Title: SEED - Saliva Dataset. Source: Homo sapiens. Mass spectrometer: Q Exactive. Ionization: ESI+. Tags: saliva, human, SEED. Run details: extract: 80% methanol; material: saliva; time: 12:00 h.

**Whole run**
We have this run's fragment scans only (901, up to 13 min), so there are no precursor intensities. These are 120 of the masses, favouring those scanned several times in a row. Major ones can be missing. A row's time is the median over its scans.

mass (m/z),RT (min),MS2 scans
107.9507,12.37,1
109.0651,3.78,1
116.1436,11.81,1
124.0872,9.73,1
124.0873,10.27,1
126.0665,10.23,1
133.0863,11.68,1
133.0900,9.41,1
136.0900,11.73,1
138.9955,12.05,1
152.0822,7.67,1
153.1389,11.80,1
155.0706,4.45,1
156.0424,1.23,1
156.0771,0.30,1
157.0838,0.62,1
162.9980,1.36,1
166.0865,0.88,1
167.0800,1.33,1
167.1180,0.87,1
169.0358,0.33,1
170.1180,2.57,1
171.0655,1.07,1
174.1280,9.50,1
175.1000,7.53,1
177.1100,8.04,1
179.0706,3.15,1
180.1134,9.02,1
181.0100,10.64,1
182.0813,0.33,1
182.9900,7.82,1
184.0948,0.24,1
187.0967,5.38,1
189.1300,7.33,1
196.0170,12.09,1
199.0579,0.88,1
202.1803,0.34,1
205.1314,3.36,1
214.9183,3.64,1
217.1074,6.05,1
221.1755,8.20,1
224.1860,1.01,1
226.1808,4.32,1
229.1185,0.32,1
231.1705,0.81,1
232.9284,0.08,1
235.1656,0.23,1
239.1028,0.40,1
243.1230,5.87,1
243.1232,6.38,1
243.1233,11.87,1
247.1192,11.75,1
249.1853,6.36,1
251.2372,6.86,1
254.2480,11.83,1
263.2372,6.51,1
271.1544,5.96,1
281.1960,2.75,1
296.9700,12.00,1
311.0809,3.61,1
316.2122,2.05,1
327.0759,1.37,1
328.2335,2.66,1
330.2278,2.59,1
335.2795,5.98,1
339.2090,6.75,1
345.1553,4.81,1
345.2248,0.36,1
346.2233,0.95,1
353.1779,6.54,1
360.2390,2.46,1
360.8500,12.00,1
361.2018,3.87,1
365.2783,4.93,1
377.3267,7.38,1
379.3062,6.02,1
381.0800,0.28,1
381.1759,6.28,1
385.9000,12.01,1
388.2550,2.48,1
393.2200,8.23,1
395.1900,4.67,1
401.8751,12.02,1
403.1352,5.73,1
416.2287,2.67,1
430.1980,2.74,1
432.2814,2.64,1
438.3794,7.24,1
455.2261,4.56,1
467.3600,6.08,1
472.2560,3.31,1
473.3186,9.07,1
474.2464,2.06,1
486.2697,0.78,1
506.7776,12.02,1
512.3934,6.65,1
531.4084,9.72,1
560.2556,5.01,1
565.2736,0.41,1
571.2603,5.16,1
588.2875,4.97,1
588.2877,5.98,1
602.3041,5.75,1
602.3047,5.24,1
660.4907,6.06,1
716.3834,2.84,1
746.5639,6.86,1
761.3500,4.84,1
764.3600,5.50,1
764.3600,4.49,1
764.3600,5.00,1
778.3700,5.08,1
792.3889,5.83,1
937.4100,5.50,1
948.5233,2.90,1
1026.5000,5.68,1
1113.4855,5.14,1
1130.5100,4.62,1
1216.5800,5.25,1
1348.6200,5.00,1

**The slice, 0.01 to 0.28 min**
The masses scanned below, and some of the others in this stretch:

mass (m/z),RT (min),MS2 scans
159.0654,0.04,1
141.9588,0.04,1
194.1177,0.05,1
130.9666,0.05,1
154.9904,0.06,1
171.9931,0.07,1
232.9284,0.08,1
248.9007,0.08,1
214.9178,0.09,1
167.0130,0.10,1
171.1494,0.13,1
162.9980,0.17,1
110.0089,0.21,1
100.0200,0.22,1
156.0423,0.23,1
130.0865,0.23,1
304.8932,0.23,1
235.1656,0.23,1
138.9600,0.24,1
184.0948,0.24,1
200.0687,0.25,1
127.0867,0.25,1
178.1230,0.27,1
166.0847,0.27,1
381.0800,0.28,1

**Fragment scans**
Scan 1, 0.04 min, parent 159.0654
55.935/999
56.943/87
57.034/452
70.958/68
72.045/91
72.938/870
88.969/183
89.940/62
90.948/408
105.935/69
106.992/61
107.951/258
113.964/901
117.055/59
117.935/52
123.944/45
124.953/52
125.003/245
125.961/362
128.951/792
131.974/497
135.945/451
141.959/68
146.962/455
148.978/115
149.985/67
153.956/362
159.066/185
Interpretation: Tentative composition C7H11O4+. This scan alone may not settle the call. Much of the strong signal is not assigned to this ion.

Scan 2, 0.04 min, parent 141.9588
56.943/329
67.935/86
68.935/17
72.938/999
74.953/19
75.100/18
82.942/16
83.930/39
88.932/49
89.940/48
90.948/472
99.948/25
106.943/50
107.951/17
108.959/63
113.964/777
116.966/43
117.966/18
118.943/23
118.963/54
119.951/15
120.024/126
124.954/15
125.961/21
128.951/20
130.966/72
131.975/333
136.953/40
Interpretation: Likely inorganic or metal-containing ion. Confidence 0.80.

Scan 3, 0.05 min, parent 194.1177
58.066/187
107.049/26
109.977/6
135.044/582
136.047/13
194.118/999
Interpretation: [M]+ of C11H16NO2; best candidate, uncertain: (4-carboxyphenyl)methyl-trimethylazanium, C[N+](C)(C)Cc1ccc(C(=O)O)cc1. Confidence 0.58.
Peak assignments: 58.066 C3H8N+ | 107.049 C7H7O+ (C4H9NO lost) | 135.044 C8H7O2+ (C3H9N lost) | 194.118 C11H16NO2+ precursor
Possible structures for C11H16NO2 [M]+ (probability): (4-carboxyphenyl)methyl-trimethylazanium, C[N+](C)(C)Cc1ccc(C(=O)O)cc1 (0.58) | (3-carboxyphenyl)methyl-trimethylazanium, C[N+](C)(C)Cc1cccc(C(=O)O)c1 (0.06) | not listed (0.36)

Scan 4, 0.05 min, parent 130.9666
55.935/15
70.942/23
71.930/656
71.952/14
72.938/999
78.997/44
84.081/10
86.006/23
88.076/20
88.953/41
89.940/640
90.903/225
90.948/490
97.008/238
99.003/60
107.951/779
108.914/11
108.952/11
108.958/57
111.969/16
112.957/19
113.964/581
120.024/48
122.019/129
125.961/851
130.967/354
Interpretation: Probably not a sample metabolite as such: iron adduct ion, FeC2H5NO2+. Confidence 0.97.

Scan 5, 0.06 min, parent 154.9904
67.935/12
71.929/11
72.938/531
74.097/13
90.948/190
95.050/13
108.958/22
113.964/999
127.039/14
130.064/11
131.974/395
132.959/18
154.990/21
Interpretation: Likely inorganic or metal-containing ion. Confidence 0.80.

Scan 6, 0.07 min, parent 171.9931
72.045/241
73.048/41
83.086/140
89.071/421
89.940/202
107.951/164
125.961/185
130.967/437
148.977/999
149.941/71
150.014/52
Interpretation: Likely inorganic or metal-containing ion. Confidence 0.80.

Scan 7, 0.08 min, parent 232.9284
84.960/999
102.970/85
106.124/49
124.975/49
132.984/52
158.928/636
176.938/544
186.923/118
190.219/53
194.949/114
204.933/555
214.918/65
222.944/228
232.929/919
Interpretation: Likely inorganic or metal-containing ion. Confidence 0.80.

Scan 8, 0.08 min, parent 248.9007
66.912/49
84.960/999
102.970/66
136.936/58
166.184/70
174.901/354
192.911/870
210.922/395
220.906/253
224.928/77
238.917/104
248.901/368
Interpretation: Likely inorganic or metal-containing ion. Confidence 0.80.

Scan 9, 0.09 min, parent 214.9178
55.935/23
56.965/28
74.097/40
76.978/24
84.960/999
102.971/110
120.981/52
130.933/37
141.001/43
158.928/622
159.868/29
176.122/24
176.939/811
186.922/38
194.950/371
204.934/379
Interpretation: Likely inorganic or metal-containing ion. Confidence 0.80.

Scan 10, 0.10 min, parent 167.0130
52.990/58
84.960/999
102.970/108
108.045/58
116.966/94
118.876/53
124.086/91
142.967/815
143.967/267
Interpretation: Likely inorganic or metal-containing ion. This scan alone may not settle the call. Confidence 0.78.

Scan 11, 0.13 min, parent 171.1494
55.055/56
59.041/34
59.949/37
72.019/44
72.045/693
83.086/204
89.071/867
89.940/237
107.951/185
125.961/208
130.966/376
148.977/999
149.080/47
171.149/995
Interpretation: Tentative composition C9H19N2O+.

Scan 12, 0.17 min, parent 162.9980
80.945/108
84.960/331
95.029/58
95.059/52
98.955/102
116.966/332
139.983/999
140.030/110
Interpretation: Likely inorganic or metal-containing ion. Confidence 0.80.

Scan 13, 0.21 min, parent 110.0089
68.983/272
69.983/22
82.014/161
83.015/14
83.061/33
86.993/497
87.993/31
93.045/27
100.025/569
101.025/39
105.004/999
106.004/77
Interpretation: Probably not a sample metabolite as such: magnesium adduct ion, MgC3H4NO2+. Confidence 0.96.

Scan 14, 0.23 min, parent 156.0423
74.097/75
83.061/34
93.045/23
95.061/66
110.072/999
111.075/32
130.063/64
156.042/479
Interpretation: Likely inorganic or metal-containing ion. This scan alone may not settle the call. Confidence 0.78.

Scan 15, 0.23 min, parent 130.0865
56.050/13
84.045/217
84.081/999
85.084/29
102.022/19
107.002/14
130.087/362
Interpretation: [M+H]+ of C6H11NO2; best candidate, uncertain: Pipecolic acid, O=C(O)C1CCCCN1. Confidence 0.70. Likely class: Carboxylic acids and derivatives.
Peak assignments: 84.045 C4H6NO+ (C2H6O lost) | 84.081 C5H10N+ (CH2O2 lost) | 130.087 C6H12NO2+ precursor
Possible structures for C6H11NO2 [M+H]+ (probability): Pipecolic acid, O=C(O)C1CCCCN1 (0.70) | not listed (0.30)

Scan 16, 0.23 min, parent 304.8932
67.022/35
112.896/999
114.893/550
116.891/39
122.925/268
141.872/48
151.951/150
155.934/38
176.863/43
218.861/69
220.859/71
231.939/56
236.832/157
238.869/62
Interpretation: Likely inorganic or metal-containing ion. Confidence 0.80.

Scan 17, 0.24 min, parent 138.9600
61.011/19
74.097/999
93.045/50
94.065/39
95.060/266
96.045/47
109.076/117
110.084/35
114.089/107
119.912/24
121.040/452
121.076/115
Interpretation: No confident formula. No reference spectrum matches.

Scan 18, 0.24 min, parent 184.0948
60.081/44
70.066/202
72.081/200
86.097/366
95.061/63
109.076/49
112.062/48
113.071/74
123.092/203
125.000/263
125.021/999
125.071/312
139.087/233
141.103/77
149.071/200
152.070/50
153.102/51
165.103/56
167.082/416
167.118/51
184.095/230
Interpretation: [M+Na]+ of C7H15NO3; best candidate, uncertain: Carnitine, C[N+](C)(C)CC(O)CC(=O)O. This scan alone may not settle the call. Confidence 0.62.
Peak assignments: 60.081 C3H10N+ | 70.066 C4H8N+ | 72.081 C4H10N+ | 86.097 C5H12N+ (C2H3NaO3 lost) | 125.021 C4H6NaO3+ (C3H9N lost) | 184.095 C7H15NNaO3+ precursor
Possible structures (probability): Carnitine, C[N+](C)(C)CC(O)CC(=O)O as [M+Na]+ (0.62) | C[N+](C)(C)C(CO)CC(=O)[O-] as [M+Na]+ (in silico) (0.03) | not listed (0.35)

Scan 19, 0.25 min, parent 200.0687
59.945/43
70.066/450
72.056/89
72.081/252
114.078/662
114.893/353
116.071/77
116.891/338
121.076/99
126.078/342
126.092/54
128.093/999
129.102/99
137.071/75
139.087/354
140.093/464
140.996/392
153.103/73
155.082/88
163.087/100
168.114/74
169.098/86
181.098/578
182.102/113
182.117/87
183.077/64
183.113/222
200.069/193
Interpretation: Appears at about the same time as scan 18, and together they fit one molecule, C7H15NO3, as [M+Na]+ there and [M+K]+ here. That would make the ion C7H15KNO3+.

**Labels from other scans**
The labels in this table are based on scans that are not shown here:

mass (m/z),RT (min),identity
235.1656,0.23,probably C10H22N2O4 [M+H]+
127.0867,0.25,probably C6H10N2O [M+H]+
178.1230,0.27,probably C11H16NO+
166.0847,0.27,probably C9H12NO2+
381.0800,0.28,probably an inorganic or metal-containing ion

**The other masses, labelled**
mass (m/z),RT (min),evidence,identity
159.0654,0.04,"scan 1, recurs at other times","tentatively C7H11O4+ (the spectrum may be mixed) (perhaps background, or a peak's tail)"
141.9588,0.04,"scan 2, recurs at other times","probably an inorganic or metal-containing ion (perhaps background, or a peak's tail)"
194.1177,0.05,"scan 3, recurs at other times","tentatively (4-carboxyphenyl)methyl-trimethylazanium, C11H16NO2 [M]+, usually a lab contaminant (perhaps background, or a peak's tail)"
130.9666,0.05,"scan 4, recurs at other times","probably an iron adduct ion (perhaps background, or a peak's tail)"
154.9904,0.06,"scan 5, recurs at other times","probably an inorganic or metal-containing ion (perhaps background, or a peak's tail)"
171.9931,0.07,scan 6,probably an inorganic or metal-containing ion
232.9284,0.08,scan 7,probably an inorganic or metal-containing ion
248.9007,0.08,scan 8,probably an inorganic or metal-containing ion
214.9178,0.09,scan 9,probably an inorganic or metal-containing ion
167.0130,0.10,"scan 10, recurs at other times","probably an inorganic or metal-containing ion (perhaps background, or a peak's tail)"
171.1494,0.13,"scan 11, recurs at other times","tentatively C9H19N2O+ (perhaps background, or a peak's tail)"
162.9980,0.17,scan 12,probably an inorganic or metal-containing ion
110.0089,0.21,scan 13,probably a magnesium adduct ion
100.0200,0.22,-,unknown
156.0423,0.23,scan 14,probably an inorganic or metal-containing ion
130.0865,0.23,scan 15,"tentatively Pipecolic acid, C6H11NO2 [M+H]+"
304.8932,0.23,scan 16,probably an inorganic or metal-containing ion
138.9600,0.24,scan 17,unknown
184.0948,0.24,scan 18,"tentatively Carnitine, C7H15NO3 [M+Na]+"
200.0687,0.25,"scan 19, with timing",probably [M+K]+ of the molecule that gives 184.0948 (tentatively Carnitine)

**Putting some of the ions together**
- At 0.24 min, 2 masses probably come from one molecule, tentatively Carnitine (C7H15NO3): 184.0948 [M+Na]+ and 200.0687 [M+K]+.